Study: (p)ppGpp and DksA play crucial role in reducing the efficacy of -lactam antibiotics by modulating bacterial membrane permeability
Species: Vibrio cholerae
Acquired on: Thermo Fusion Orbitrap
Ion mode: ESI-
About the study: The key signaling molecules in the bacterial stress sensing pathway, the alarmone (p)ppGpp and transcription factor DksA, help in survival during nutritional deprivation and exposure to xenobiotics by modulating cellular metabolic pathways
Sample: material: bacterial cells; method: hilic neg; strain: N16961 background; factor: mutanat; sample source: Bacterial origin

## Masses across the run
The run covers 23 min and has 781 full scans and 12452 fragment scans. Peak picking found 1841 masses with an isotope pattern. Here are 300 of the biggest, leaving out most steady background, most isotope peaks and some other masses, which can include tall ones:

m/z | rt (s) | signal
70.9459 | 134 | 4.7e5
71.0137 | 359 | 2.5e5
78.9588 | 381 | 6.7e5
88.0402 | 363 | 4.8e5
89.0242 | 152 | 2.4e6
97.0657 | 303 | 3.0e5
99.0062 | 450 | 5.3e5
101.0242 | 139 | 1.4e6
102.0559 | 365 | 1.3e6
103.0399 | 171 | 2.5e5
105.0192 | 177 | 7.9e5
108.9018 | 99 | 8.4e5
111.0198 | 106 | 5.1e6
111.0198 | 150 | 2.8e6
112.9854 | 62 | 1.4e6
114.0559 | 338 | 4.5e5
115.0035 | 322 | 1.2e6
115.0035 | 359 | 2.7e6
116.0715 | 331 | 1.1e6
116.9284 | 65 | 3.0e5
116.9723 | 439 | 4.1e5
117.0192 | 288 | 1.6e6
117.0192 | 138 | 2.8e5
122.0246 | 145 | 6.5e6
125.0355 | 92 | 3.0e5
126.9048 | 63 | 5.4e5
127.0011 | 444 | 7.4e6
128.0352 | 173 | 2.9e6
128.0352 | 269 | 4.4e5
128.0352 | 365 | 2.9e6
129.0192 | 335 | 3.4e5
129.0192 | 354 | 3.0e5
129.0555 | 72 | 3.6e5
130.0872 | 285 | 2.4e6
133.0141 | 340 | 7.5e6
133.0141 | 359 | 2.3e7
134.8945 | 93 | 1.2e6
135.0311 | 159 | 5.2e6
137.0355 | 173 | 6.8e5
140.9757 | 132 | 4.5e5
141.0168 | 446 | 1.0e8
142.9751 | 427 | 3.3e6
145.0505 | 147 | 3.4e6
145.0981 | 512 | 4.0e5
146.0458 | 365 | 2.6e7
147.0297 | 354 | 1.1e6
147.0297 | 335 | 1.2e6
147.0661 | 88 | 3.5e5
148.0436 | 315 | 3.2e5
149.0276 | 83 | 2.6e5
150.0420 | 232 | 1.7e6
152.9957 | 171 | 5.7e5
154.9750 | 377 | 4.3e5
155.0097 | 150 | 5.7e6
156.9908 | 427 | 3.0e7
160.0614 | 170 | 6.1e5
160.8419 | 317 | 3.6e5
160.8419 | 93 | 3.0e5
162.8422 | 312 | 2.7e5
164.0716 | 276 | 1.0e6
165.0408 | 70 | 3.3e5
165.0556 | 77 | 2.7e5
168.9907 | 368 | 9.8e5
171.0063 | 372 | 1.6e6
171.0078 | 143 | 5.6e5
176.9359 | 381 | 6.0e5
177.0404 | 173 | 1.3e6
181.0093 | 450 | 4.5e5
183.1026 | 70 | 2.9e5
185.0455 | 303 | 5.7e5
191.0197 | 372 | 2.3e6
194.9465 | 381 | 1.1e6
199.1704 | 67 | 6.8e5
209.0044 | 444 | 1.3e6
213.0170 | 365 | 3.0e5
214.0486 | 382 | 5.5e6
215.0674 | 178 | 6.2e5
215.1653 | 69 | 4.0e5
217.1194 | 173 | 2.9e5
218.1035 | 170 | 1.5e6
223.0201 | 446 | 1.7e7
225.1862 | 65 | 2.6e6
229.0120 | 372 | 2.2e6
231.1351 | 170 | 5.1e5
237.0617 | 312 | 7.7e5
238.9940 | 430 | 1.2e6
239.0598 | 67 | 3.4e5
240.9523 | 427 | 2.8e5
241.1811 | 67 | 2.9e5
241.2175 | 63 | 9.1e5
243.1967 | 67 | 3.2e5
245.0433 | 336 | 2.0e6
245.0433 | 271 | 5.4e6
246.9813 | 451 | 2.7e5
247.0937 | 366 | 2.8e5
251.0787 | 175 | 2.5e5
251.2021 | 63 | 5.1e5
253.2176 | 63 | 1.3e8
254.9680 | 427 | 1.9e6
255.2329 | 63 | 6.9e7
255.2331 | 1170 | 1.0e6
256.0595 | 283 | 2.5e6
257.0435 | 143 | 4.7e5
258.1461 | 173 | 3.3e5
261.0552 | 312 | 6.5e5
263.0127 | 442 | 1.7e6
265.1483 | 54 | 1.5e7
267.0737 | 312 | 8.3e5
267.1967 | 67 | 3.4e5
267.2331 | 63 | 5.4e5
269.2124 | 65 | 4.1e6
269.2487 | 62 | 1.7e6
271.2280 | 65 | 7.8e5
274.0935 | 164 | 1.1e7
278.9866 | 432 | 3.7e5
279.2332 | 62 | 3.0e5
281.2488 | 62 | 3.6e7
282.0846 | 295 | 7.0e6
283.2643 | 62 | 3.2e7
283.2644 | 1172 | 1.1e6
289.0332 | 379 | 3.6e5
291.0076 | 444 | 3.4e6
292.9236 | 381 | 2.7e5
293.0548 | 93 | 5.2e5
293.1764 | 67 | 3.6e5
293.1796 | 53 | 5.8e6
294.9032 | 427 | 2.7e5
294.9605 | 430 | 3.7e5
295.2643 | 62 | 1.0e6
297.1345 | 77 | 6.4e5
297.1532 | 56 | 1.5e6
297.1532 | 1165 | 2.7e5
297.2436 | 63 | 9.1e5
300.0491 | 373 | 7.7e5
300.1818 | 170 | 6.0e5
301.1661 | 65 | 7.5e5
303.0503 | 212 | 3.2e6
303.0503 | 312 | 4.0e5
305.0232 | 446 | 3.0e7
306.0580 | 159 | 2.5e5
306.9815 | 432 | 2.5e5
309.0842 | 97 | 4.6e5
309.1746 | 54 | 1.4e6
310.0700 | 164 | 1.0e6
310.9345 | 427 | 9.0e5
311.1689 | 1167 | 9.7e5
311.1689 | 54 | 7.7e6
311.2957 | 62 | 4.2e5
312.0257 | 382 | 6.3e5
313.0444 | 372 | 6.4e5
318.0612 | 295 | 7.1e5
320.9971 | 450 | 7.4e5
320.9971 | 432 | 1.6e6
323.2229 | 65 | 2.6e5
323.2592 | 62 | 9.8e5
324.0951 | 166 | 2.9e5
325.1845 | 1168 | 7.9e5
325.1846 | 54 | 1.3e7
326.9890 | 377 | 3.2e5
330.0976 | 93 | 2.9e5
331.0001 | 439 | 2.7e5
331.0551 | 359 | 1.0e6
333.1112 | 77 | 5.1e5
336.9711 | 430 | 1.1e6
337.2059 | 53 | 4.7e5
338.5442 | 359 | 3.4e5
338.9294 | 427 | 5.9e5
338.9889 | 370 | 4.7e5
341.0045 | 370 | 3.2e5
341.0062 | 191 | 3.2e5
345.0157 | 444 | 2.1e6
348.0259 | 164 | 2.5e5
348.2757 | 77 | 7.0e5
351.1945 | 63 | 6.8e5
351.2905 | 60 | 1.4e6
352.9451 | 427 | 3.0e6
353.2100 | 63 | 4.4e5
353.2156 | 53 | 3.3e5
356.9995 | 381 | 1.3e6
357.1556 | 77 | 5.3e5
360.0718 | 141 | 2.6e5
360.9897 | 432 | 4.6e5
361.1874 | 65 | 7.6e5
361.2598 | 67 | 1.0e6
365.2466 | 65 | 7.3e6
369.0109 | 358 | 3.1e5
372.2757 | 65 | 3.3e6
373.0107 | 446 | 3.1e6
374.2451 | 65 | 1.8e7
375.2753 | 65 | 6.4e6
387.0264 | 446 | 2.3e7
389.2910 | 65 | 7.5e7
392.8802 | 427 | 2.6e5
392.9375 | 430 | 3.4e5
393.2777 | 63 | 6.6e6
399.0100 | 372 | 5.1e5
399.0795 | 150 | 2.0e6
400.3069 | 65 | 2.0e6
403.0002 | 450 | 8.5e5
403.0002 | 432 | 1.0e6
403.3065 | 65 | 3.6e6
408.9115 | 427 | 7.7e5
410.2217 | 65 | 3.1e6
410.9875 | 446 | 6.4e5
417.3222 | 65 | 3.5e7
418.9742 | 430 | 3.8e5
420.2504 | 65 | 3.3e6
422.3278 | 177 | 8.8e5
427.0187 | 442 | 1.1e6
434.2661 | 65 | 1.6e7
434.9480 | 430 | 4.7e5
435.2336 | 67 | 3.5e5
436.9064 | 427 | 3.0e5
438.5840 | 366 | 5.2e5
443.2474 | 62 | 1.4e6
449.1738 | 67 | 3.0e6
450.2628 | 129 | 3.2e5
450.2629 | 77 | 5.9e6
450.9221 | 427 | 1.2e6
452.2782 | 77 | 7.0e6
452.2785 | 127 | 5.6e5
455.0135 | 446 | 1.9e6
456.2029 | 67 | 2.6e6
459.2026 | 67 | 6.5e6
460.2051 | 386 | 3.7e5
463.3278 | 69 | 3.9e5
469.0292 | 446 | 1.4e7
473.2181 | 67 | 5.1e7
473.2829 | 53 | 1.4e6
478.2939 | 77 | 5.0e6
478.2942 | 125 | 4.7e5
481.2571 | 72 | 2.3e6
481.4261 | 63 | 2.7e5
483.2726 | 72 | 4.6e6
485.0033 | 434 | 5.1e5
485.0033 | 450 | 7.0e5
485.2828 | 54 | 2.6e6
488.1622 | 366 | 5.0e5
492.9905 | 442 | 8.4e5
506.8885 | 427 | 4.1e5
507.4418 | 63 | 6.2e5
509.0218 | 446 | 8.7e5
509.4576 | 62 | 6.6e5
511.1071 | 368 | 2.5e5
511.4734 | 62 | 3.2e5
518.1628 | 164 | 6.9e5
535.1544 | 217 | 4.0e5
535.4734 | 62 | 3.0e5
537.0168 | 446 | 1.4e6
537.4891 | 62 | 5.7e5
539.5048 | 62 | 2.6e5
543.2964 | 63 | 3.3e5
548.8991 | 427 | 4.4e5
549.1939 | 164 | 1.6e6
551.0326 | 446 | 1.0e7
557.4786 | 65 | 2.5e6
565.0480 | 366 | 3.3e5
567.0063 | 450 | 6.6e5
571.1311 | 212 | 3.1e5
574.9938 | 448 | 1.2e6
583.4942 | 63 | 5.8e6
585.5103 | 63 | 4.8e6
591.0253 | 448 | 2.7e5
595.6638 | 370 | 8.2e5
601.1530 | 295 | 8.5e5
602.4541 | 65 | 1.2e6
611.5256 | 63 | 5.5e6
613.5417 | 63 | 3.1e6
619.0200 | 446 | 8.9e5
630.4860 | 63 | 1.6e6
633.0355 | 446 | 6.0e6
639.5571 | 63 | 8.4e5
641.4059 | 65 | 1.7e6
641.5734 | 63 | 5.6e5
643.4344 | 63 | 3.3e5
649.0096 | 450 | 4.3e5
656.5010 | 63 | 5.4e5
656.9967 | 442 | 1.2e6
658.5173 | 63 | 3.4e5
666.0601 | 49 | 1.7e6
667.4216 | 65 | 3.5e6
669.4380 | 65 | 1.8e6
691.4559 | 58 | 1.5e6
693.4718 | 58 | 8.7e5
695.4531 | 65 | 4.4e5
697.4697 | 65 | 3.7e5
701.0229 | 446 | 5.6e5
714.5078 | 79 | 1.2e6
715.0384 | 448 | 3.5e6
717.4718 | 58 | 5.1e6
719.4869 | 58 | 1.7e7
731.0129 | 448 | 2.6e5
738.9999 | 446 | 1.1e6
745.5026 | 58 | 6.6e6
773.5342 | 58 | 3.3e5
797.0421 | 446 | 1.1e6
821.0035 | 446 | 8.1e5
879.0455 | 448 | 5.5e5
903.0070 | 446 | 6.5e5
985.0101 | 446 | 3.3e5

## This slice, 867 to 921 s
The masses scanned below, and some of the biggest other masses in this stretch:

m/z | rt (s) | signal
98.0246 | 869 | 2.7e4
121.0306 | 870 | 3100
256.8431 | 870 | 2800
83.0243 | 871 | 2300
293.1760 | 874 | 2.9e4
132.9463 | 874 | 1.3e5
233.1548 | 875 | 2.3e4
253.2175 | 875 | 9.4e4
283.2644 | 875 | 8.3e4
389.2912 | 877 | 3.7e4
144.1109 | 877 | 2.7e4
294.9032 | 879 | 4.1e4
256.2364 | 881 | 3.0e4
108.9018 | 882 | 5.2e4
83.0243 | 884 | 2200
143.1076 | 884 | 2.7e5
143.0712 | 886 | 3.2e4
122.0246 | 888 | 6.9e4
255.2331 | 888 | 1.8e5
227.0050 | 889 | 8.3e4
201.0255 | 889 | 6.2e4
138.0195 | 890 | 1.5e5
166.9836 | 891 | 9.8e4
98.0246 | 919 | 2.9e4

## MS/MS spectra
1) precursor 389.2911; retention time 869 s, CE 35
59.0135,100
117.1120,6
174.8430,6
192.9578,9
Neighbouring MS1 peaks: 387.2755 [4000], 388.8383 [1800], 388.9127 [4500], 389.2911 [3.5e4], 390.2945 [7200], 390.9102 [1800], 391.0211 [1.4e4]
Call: The ion is C21H41O6-. Estimated probability 0.96.
Annotated peaks: 59.0135 = C2H3O2-

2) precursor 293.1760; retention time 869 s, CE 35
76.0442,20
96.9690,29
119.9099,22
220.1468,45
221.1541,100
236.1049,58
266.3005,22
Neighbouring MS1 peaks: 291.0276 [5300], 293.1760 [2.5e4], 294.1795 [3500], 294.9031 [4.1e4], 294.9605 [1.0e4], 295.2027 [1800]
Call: The ion is C17H25O4-. Estimated probability 1.00.
Annotated peaks: 220.1468 = C14H20O2-•; 221.1541 = C14H21O2- (loss of C3H4O2); 236.1049 = C13H16O4-•

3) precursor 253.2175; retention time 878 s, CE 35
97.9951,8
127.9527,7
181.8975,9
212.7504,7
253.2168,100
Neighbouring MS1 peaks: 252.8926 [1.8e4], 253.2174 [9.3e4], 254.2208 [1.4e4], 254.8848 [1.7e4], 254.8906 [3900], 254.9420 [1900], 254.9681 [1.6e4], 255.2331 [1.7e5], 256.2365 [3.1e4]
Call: Ion formula probably C16H29O2-.

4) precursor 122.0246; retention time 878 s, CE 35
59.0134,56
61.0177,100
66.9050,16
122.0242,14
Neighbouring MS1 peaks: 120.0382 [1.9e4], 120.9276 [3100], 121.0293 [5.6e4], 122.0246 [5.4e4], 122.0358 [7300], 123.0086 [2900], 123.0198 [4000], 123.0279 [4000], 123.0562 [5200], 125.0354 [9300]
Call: Ion formula probably C6H4NO2-.

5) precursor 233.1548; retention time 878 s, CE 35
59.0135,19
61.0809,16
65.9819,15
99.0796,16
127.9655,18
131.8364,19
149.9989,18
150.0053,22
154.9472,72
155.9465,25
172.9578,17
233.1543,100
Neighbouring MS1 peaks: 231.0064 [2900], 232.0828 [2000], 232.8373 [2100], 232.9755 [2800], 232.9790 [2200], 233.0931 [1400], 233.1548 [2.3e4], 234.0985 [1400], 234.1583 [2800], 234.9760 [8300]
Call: The ion is C15H21O2-. This scan alone may not settle the call. Some main peaks are unassigned, so the spectrum may be mixed.

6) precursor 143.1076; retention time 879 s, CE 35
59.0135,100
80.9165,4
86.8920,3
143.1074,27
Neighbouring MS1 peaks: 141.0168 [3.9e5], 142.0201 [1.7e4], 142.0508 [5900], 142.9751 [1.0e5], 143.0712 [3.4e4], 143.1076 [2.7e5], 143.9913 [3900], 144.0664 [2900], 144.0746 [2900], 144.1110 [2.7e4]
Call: Likely formula C8H16O2 ([M-H]-, ion C8H15O2-). Estimated probability 0.86.
Chance of each structure for C8H16O2 [M-H]-: 25% Hexyl acetate, CCCCCCOC(C)=O; 75% other
Annotated peaks: 59.0135 = C2H3O2- (loss of C6H12); 143.1074 = precursor

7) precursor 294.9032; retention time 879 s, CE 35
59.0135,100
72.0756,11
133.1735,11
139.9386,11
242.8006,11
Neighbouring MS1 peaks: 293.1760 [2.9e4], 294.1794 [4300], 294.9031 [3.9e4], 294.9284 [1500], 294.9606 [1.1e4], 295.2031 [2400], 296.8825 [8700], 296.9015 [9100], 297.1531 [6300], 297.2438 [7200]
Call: Reads as salt cluster ion (C4H6O8ClK2-). This scan alone may not settle the call. Estimated probability 0.95.

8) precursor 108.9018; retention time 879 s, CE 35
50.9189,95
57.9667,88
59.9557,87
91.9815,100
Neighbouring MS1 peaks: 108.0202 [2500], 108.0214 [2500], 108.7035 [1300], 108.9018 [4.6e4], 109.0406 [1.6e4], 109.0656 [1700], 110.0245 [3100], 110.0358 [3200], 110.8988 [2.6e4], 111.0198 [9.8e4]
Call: Reads as inorganic or metal-containing ion. Estimated probability 0.65.

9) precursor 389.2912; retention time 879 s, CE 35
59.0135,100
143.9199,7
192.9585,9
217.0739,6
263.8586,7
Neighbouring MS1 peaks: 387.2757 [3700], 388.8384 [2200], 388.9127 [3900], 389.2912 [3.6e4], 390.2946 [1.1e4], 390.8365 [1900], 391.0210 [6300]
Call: Ion formula probably C21H41O6-. Estimated probability 0.90.
Annotated peaks: 59.0135 = C2H3O2-

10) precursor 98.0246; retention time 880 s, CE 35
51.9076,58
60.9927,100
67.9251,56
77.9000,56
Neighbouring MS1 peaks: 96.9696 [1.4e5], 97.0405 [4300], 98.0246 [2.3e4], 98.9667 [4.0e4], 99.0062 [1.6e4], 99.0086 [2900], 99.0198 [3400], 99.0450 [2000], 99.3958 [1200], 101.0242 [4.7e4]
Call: Ion formula probably C4H4NO2-. Some main peaks are unassigned, so the spectrum may be mixed.

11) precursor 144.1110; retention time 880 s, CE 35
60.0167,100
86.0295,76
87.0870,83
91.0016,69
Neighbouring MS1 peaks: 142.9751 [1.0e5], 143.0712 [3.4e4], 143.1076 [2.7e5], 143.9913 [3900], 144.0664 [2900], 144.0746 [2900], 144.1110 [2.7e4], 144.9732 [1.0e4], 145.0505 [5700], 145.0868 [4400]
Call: Ion formula probably C8H15O2-. What was isolated is the M+1 isotope of that ion.

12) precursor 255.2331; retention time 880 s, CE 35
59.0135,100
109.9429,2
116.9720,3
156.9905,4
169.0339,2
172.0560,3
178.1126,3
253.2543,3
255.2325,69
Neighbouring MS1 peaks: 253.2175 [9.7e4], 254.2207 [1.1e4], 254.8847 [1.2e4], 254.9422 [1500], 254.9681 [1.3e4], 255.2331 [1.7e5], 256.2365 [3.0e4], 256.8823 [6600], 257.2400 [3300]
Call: The ion is C16H31O2-. This scan alone may not settle the call. Estimated probability 0.98.
Chance of each structure for C16H32O2 [M-H]-: 22% Tetradecyl acetate, CCCCCCCCCCCCCCOC(C)=O; 4% tetradecan-2-yl acetate, CCCCCCCCCCCCC(C)OC(C)=O; 3% tetradecan-6-yl acetate, CCCCCCCCC(CCCCC)OC(C)=O; 71% other
Annotated peaks: 59.0135 = C2H3O2- (loss of C14H28); 255.2325 = precursor

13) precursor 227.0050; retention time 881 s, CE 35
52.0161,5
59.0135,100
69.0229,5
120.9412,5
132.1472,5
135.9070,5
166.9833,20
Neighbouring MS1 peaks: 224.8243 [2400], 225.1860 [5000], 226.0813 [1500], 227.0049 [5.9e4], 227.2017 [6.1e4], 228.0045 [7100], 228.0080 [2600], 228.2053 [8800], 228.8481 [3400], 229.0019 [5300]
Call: Ranked ion formulas (unconfirmed): C6H11O5S2-, score 0.77. Top candidate: [M-H]- of C6H12O5S2. Under C6H11O5S2-: peaks explained: 166.9833 C4H7O3S2-, 120.9412 C2HO2S2-, 59.0135 C2H3O2-. The spectrum may be mixed.

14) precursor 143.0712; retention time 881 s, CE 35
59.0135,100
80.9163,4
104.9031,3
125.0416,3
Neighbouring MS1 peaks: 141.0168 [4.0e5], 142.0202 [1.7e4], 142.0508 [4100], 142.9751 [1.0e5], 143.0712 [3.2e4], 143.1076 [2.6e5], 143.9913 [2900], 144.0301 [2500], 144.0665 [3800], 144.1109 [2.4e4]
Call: Likely formula C7H12O3 ([M-H]-, ion C7H11O3-). Estimated probability 0.83. The spectrum may be mixed.
Annotated peaks: 59.0135 = C2H3O2- (loss of C5H8O)

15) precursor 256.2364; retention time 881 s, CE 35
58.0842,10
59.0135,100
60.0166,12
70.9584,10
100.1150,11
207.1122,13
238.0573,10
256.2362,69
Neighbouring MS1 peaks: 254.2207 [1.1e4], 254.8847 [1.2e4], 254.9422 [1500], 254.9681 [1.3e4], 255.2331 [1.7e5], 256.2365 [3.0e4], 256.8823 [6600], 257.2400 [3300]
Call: Likely formula C16H32O2 ([M-H]-, ion C16H31O2-). What was isolated is the M+1 isotope of that ion. Estimated probability 0.71.

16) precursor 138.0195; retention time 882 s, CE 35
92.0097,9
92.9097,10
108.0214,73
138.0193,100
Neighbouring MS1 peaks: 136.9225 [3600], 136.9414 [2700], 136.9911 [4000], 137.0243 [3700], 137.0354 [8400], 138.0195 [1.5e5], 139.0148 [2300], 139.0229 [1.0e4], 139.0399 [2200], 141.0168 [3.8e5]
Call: Likely formula C6H5NO3 ([M-H]-, ion C6H4NO3-).

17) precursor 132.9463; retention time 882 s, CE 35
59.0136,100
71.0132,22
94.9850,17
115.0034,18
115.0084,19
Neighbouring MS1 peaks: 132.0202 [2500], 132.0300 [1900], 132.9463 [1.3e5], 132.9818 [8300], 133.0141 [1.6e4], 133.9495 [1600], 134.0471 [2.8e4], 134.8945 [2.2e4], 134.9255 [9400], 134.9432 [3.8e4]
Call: Unassigned.

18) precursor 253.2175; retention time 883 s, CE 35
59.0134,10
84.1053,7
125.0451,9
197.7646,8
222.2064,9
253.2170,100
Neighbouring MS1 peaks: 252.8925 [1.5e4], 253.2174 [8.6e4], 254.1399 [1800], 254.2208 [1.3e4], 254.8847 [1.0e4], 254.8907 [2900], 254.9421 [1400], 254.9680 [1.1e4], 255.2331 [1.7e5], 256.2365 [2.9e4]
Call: Ion formula probably C16H29O2-.

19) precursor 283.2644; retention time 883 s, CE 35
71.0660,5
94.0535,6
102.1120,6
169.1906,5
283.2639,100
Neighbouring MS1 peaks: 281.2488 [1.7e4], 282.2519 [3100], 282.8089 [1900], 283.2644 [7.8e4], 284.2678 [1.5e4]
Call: Ion formula probably C18H35O2-.

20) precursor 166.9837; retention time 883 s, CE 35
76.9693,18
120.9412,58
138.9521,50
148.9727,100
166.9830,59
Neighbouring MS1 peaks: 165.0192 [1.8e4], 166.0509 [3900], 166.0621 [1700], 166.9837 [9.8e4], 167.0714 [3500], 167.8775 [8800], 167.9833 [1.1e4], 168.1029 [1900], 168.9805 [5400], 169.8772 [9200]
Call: Reads as inorganic or metal-containing ion. Estimated probability 0.80.

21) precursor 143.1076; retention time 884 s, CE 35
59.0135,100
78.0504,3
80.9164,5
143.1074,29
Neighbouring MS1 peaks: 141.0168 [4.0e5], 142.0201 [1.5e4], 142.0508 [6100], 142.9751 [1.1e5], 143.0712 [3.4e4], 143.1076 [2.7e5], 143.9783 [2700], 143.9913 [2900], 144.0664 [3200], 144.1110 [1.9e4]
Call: Likely formula C8H16O2 ([M-H]-, ion C8H15O2-). Estimated probability 0.79.
Chance of each structure for C8H16O2 [M-H]-: 25% Hexyl acetate, CCCCCCOC(C)=O; 75% other
Annotated peaks: 59.0135 = C2H3O2- (loss of C6H12); 143.1074 = precursor

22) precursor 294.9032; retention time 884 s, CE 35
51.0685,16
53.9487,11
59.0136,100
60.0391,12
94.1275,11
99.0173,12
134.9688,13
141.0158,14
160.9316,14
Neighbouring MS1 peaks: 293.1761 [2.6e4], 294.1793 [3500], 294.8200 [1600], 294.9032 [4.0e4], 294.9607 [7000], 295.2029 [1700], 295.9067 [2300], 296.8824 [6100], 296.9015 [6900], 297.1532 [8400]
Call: Reads as salt cluster ion (C4H6O8ClK2-). This scan alone may not settle the call. Estimated probability 0.95.

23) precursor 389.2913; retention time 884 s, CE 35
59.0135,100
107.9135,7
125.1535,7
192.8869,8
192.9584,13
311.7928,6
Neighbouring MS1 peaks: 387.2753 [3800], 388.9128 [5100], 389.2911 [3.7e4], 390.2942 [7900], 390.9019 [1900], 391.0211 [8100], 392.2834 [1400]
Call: Ion formula probably C21H41O6-. Estimated probability 0.82.
Annotated peaks: 59.0135 = C2H3O2-

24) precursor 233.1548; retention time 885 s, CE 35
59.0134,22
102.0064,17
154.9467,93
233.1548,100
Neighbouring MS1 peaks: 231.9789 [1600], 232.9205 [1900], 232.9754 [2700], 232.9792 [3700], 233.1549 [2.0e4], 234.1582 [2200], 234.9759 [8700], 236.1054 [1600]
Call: Ion formula probably C15H21O2-.

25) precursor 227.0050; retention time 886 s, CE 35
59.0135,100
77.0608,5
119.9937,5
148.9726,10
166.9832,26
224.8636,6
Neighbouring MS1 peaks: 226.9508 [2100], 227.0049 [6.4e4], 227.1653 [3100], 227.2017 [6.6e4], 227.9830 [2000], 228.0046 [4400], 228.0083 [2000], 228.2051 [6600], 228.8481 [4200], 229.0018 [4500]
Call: Ranked ion formulas (unconfirmed): C6H11O5S2-, score 0.87. Top candidate: [M-H]- of C6H12O5S2. Under C6H11O5S2-: assigned ions: 166.9832 C4H7O3S2-, 148.9726 C4H5O2S2-, 77.0608 C3H9O2-, 59.0135 C2H3O2-. The spectrum may be mixed.

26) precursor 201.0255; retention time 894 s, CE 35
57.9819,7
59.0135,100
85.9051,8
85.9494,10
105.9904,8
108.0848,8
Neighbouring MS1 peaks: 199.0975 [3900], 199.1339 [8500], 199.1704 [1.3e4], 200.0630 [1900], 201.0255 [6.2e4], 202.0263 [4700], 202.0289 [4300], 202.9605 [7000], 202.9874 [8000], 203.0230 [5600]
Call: Ranked ion formulas (unconfirmed): C5H13O4S2-, score 0.09.

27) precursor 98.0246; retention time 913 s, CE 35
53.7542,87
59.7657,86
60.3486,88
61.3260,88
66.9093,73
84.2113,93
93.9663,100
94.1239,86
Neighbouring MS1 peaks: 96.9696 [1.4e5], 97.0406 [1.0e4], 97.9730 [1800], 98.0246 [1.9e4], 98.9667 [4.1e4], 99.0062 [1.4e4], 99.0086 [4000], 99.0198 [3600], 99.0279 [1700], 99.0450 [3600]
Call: Ion formula probably C4H4NO2-. Some main peaks are unassigned, so the spectrum may be mixed.

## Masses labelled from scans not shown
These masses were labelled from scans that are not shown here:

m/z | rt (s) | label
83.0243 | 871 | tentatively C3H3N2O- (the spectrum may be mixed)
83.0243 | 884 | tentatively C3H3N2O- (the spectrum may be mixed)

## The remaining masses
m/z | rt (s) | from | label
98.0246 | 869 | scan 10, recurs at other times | tentatively C4H4NO2- (the spectrum may be mixed) (perhaps background, or a peak's tail)
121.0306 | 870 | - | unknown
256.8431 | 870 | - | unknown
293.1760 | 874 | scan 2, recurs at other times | C17H25O4- (perhaps background, or a peak's tail)
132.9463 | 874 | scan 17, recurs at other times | unknown (perhaps background, or a peak's tail)
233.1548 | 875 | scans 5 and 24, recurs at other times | probably C15H21O2- (the spectrum may be mixed) (perhaps background, or a peak's tail)
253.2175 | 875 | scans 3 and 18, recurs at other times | tentatively C16H29O2- (perhaps background, or a peak's tail)
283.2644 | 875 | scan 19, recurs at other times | tentatively C18H35O2- (perhaps background, or a peak's tail)
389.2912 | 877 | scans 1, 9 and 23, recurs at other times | C21H41O6- (perhaps background, or a peak's tail)
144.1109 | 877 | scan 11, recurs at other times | perhaps an isotope peak of C8H15O2- (perhaps background, or a peak's tail)
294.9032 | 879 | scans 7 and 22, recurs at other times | probably a salt cluster ion (perhaps background, or a peak's tail)
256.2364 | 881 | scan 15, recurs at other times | perhaps an isotope peak of C16H31O2- (perhaps background, or a peak's tail)
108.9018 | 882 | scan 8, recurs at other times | probably an inorganic or metal-containing ion (perhaps background, or a peak's tail)
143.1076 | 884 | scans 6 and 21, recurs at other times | probably C8H16O2 [M-H]- (perhaps background, or a peak's tail)
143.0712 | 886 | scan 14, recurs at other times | probably C7H12O3 [M-H]- (the spectrum may be mixed) (perhaps background, or a peak's tail)
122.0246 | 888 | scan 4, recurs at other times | tentatively C6H4NO2- (perhaps background, or a peak's tail)
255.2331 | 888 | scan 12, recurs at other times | probably C16H31O2- (perhaps background, or a peak's tail)
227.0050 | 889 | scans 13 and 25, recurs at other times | unknown (perhaps background, or a peak's tail)
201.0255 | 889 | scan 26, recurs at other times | unknown (perhaps background, or a peak's tail)
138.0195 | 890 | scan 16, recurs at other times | probably C6H5NO3 [M-H]- (perhaps background, or a peak's tail)
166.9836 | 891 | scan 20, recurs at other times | probably an inorganic or metal-containing ion (perhaps background, or a peak's tail)
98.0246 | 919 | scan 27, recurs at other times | tentatively C4H4NO2- (the spectrum may be mixed) (perhaps background, or a peak's tail)